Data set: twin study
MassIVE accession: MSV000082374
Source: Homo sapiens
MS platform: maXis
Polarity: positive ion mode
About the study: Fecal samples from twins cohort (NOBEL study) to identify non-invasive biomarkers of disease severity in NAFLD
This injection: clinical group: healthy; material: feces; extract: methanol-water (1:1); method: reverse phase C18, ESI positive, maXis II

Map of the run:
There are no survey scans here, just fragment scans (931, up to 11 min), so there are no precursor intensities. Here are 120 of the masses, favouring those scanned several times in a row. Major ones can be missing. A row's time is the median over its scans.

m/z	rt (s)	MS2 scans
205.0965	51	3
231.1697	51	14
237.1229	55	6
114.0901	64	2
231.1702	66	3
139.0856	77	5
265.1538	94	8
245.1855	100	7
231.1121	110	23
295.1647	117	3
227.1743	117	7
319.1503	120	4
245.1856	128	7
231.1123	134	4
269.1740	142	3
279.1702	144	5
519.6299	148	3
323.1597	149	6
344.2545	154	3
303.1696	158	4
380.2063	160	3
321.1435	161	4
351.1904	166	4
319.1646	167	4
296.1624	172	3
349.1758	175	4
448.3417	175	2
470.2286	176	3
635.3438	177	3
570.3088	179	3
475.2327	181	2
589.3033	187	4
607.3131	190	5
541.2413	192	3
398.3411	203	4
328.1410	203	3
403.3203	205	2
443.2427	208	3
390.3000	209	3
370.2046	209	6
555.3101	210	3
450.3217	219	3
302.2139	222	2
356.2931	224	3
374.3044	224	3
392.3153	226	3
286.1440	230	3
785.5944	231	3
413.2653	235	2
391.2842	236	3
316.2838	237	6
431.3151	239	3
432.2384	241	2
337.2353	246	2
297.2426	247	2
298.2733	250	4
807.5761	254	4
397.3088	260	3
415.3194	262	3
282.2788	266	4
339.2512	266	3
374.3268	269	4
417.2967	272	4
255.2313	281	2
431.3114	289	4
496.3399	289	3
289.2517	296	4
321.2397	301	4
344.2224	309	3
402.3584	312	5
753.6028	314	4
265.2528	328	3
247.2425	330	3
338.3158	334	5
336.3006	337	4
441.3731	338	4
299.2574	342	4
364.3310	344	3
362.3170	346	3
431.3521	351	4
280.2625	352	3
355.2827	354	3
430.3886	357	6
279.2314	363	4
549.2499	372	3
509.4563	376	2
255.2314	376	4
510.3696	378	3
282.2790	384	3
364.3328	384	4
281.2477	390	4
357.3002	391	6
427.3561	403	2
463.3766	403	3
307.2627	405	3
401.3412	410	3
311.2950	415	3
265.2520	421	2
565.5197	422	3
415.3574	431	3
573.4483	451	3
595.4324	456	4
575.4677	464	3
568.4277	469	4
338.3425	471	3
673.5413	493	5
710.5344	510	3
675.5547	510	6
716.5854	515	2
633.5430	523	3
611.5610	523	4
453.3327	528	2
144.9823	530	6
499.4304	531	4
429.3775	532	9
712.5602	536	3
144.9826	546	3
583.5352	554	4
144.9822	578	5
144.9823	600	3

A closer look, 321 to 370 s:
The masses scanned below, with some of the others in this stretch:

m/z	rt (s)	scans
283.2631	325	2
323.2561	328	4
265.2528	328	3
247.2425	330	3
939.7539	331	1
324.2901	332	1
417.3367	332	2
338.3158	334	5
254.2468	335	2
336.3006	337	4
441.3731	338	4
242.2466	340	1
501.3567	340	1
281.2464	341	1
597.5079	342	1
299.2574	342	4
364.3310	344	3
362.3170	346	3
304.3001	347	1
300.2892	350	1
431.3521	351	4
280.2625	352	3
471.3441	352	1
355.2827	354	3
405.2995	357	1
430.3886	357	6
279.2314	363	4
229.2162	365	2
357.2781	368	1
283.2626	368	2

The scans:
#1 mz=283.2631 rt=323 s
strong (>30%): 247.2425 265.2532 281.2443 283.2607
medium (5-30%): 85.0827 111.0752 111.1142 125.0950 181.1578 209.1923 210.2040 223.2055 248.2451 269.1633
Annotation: C18H35O2+; most likely C18H34O2 as [M+H]+. No structure assigned.

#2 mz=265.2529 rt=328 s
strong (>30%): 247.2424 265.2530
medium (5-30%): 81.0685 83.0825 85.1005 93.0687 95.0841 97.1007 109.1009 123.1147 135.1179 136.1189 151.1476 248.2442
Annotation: Elutes with scan 1, and the two masses fit one molecule, C18H34O2, as [M+H]+ there and [M+H-H2O]+ here. So this ion is probably C18H33O+.

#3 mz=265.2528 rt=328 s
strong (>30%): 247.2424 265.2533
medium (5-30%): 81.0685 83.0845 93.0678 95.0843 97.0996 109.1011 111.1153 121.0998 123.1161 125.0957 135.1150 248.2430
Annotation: Comes out with scan 1, and the two masses fit one molecule, C18H34O2, as [M+H]+ there and [M+H-H2O]+ here. Without that clue: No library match. No formula scored well. Low-mass fragments fit 125.0957 C8H13O+, 123.1161 C9H15+, 121.0998 C9H13+, 111.1153 C8H15+, 109.1011 C8H13+, 97.0996 C7H13+, 95.0843 C7H11+, 83.0845 C6H11+.

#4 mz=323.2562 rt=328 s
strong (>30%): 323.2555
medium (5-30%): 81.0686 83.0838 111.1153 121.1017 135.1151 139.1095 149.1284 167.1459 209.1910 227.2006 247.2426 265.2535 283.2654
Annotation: Tentative composition C20H35O3+. This scan alone may not settle the call.

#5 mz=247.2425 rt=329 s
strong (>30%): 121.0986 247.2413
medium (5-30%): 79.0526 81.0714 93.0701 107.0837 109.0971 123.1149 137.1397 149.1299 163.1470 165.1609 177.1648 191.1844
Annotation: Elutes with scan 1, and the two masses fit one molecule, C18H34O2, as [M+H]+ there and [M+H-2H2O]+ here. So this ion is probably C18H31+.

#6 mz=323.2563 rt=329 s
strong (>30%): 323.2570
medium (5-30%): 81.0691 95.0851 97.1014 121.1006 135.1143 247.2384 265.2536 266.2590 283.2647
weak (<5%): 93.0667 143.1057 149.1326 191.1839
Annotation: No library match. No formula scored well. Low-mass fragments fit 149.1326 C11H17+, 121.1006 C9H13+, 97.1014 C7H13+, 95.0851 C7H11+, 81.0691 C6H9+.

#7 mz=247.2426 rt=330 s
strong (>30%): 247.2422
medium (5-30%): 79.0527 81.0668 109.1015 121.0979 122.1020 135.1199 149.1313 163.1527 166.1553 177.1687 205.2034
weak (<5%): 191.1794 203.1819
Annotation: Appears at about the same time as scan 1, and together they fit one molecule, C18H34O2, as [M+H]+ there and [M+H-2H2O]+ here. The ion is then C18H31+.

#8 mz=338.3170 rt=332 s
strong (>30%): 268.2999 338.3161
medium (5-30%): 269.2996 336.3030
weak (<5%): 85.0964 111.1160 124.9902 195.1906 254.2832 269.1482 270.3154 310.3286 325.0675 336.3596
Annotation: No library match. Candidate ion formulas, none certain: C20H40N3O+, score 0.09.

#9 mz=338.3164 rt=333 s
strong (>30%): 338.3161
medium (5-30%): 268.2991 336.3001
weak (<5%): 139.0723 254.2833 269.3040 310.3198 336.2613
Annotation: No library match. Candidate ion formulas, none certain: C20H40N3O+, score 0.70. The first would be C20H39N3O as [M+H]+. Under C20H40N3O+: assigned product ions: 310.3198 C19H40N3+, 268.2991 C18H38N+, 254.2833 C17H36N+.

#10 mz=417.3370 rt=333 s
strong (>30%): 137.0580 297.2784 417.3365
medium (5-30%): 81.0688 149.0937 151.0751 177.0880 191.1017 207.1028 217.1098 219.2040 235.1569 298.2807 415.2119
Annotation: Tentative composition C27H45O3+.
Annotated peaks: 81.0688 C6H9+ | 137.0580 C8H9O2+ | 151.0751 C9H11O2+ | 297.2784 C19H37O2+ | 417.3365 C27H45O3+ precursor

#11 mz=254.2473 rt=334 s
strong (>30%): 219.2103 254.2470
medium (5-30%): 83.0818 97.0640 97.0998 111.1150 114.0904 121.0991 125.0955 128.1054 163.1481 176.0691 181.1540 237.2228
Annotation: Ion formula C16H32NO+; adduct and structure open.

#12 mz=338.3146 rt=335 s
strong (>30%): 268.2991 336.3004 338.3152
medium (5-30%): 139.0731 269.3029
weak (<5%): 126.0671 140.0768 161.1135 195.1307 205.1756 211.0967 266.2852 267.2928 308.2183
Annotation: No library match. Candidate ion formulas, none certain: C20H40N3O+, score 0.09.

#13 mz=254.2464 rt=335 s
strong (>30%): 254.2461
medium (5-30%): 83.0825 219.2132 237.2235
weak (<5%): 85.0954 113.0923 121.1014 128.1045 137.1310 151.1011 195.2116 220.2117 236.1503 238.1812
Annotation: Tentative composition C16H32NO+. This scan alone may not settle the call.

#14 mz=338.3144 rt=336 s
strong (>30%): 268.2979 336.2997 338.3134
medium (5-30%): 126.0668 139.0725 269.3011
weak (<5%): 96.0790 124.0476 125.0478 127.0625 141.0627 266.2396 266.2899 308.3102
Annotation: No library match. Candidate ion formulas, none certain: C20H40N3O+, score 0.09.

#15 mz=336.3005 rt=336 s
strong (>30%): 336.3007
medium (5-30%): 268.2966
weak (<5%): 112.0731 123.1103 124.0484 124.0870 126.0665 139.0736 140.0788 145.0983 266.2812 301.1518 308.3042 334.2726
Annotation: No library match. Candidate ion formulas, none certain: C20H38N3O+, score 0.57. The first would be C20H37N3O as [M+H]+. Under C20H38N3O+: fragments: 308.3042 C19H38N3+, 268.2966 C18H38N+, 266.2812 C18H36N+, 126.0665 C5H8N3O+, 124.0870 C6H10N3+. Precursor loses CO to 308.3042.

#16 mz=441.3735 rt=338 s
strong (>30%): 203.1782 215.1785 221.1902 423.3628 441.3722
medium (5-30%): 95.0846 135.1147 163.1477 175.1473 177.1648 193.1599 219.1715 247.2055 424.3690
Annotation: Ion formula C30H49O2+; adduct and structure open.
Annotated peaks: 95.0846 C7H11+ | 163.1477 C12H19+ | 175.1473 C13H19+ | 203.1782 C15H23+ | 215.1785 C16H23+ | 247.2055 C17H27O+ | 441.3722 C30H49O2+ precursor

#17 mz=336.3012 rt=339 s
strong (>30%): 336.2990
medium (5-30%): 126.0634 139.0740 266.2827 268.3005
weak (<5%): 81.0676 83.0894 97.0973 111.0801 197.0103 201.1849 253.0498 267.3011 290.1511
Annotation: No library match. No formula scored well. Low-mass fragments fit 111.0801 C7H11O+.

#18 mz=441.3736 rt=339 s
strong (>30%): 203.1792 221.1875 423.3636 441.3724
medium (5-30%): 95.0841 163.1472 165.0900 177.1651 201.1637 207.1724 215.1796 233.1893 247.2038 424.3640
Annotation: Ion formula C30H49O2+; adduct and structure open.
Annotated peaks: 95.0841 C7H11+ | 163.1472 C12H19+ | 165.0900 C10H13O2+ | 201.1637 C15H21+ | 203.1792 C15H23+ | 207.1724 C14H23O+ | 215.1796 C16H23+ | 221.1875 C15H25O+ | 233.1893 C16H25O+ | 247.2038 C17H27O+ | 441.3724 C30H49O2+ precursor

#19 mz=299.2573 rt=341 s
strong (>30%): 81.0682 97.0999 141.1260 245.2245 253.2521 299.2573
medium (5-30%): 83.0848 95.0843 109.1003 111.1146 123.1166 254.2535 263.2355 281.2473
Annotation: C18H35O3+; most likely C18H34O3 as [M+H]+. No structure assigned. Likely class: Fatty Acyls.
Annotated peaks: 83.0848 C6H11+ | 95.0843 C7H11+ | 97.0999 C7H13+ | 109.1003 C8H13+ | 123.1166 C9H15+ | 141.1260 C9H17O+ | 245.2245 C18H29+ (loss of 3 H2O) | 253.2521 C17H33O+ (loss of CH2O2) | 263.2355 C18H31O+ (loss of 2 H2O) | 281.2473 C18H33O2+ (loss of H2O) | 299.2573 C18H35O3+ precursor
Chance of each structure for C18H34O3 [M+H]+: 10-Oxooctadecanoic acid, CCCCCCCCC(=O)CCCCCCCCC(=O)O 26% | FA 18:1+1O, CCCCCCCCC1OC1CCCCCCCC(=O)O 5% | not listed 69%

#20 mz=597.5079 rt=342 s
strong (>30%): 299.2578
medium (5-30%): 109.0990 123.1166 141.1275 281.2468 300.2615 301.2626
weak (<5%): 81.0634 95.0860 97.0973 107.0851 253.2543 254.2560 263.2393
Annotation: Appears at about the same time as scan 19, and the two masses fit one molecule, C18H34O3, as [M+H]+ there and [2M+H]+ here. So this ion is probably C36H69O6+.
Annotated peaks: 123.1166 C9H15+ | 141.1275 C9H17O+ | 281.2468 C18H33O2+ | 299.2578 C18H35O3+

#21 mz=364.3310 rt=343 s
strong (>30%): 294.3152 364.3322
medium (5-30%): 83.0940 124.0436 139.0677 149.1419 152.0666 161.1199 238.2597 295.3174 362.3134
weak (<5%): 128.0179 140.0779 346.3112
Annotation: Tentative composition C22H42N3O+. This scan alone may not settle the call.
Annotated peaks: 294.3152 C20H40N+ (loss of C2H2N2O) | 364.3322 C22H42N3O+ precursor

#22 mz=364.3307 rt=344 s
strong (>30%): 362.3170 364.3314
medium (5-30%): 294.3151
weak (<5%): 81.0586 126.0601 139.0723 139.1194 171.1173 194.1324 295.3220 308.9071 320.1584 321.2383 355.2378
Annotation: Tentative composition C22H42N3O+. This scan alone may not settle the call.

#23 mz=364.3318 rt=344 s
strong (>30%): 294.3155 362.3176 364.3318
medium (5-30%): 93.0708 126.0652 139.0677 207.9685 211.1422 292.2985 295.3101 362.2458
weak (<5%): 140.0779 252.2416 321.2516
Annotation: Tentative composition C22H42N3O+. This scan alone may not settle the call.

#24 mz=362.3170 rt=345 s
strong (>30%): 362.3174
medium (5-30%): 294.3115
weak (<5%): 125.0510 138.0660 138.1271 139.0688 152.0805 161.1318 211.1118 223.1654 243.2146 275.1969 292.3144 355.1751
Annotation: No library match. No formula scored well. Low-mass fragments fit 161.1318 C12H17+, 152.0805 C7H10N3O+, 138.1271 C9H16N+.

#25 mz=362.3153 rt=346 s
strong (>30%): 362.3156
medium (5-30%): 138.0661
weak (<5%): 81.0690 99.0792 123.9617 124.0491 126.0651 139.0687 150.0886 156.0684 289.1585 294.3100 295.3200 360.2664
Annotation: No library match. No formula scored well. Low-mass fragments fit 126.0651 C5H8N3O+, 124.0491 C5H6N3O+, 81.0690 C6H9+.

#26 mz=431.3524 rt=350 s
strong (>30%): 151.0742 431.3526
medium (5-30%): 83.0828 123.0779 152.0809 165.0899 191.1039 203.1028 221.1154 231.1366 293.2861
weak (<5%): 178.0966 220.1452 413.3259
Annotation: Ion formula C28H47O3+; adduct and structure open. This scan alone may not settle the call.
Annotated peaks: 151.0742 C9H11O2+ | 165.0899 C10H13O2+ | 221.1154 C13H17O3+ | 231.1366 C15H19O2+ | 431.3526 C28H47O3+ precursor

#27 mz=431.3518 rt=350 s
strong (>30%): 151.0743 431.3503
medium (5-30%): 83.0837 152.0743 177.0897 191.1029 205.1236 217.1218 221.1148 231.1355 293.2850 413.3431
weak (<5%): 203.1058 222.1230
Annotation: Ion formula C28H47O3+; adduct and structure open.
Annotated peaks: 151.0743 C9H11O2+ | 177.0897 C11H13O2+ | 203.1058 C13H15O2+ | 217.1218 C14H17O2+ | 221.1148 C13H17O3+ | 231.1355 C15H19O2+ | 431.3503 C28H47O3+ precursor

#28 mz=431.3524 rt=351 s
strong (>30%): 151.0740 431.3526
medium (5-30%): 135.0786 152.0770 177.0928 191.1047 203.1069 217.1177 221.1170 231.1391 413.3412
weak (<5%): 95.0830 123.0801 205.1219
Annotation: C28H47O3+; most likely C28H46O3 as [M+H]+. No structure assigned. Likely class: Prenol lipids.
Annotated peaks: 135.0786 C9H11O+ | 151.0740 C9H11O2+ | 191.1047 C12H15O2+ | 205.1219 C13H17O2+ | 221.1170 C13H17O3+ | 413.3412 C28H45O2+ (loss of H2O) | 431.3526 C28H47O3+ precursor
Chance of each structure for C28H46O3 [M+H]+: Cc1c(O)cc2c(c1C)OC(C)(C(=O)CCC(C)CCCC(C)CCCC(C)C)CC2 (in silico) 8% | Cc1c(O)cc2c(c1C)OC(C)(CCCC(C)CCCC(C)CCCC(C)C)CC2=O 4% | not listed 88%

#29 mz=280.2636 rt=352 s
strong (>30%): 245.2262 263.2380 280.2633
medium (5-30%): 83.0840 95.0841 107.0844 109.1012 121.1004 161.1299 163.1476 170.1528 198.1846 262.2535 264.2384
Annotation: Ion formula C18H34NO+; adduct and structure open. This scan alone may not settle the call.

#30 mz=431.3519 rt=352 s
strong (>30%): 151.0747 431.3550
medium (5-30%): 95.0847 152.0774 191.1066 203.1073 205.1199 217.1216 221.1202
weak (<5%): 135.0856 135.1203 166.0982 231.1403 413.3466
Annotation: Ion formula C28H47O3+; adduct and structure open. This scan alone may not settle the call.
Annotated peaks: 95.0847 C7H11+ | 151.0747 C9H11O2+ | 191.1066 C12H15O2+ | 205.1199 C13H17O2+ | 217.1216 C14H17O2+

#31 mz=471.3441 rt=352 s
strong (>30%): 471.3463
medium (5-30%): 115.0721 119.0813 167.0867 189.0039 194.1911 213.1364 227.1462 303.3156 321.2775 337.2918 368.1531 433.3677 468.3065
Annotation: Tentative composition C30H47O4+. This scan alone may not settle the call.

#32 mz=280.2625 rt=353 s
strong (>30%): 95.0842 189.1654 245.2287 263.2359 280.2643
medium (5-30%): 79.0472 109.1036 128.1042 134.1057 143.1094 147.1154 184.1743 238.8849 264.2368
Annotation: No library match. No formula scored well. Precursor loses NH3 to 263.2359. Low-mass fragments fit 95.0842 C7H11+.

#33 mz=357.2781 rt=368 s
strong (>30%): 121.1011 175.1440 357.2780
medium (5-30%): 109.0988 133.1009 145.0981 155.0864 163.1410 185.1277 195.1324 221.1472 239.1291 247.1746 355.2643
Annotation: Tentative composition C24H37O2+. Some main peaks are unassigned, so the spectrum may be mixed.

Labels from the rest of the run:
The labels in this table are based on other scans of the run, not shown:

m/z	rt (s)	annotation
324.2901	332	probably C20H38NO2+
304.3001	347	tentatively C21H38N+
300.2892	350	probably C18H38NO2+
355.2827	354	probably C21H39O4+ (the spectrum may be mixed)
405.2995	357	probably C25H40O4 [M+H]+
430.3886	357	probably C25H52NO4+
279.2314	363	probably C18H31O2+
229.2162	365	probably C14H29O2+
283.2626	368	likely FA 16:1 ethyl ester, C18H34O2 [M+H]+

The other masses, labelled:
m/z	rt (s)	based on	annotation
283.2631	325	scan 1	probably C18H34O2 [M+H]+
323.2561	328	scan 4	tentatively C20H35O3+
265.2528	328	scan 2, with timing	probably [M+H-H2O]+ of the molecule that gives 283.2631 (C18H34O2)
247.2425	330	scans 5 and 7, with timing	probably [M+H-2H2O]+ of the molecule that gives 283.2631 (C18H34O2)
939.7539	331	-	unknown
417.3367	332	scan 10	tentatively C27H45O3+
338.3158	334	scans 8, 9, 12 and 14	unknown
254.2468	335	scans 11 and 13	probably C16H32NO+
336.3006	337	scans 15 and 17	unknown
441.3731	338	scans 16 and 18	C30H49O2+
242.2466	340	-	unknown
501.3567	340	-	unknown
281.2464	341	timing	probably [M+H-H2O]+ of the molecule that gives 299.2574 (C18H34O3)
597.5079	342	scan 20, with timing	probably [2M+H]+ of the molecule that gives 299.2574 (C18H34O3)
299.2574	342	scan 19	probably C18H34O3 [M+H]+
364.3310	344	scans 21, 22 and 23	tentatively C22H42N3O+
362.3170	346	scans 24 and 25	unknown
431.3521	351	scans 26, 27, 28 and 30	probably C28H46O3 [M+H]+
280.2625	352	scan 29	probably C18H34NO+
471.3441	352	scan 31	tentatively C30H47O4+
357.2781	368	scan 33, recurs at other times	tentatively C24H37O2+ (the spectrum may be mixed) (perhaps background, or a peak's tail)

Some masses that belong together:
- At 325 s, 3 masses probably come from one molecule, C18H34O2: 283.2631 [M+H]+, 265.2528 [M+H-H2O]+ and 247.2425 [M+H-2H2O]+.
- At 342 s, 3 masses probably come from one molecule, C18H34O3: 299.2574 [M+H]+, 281.2464 [M+H-H2O]+ and 597.5079 [2M+H]+.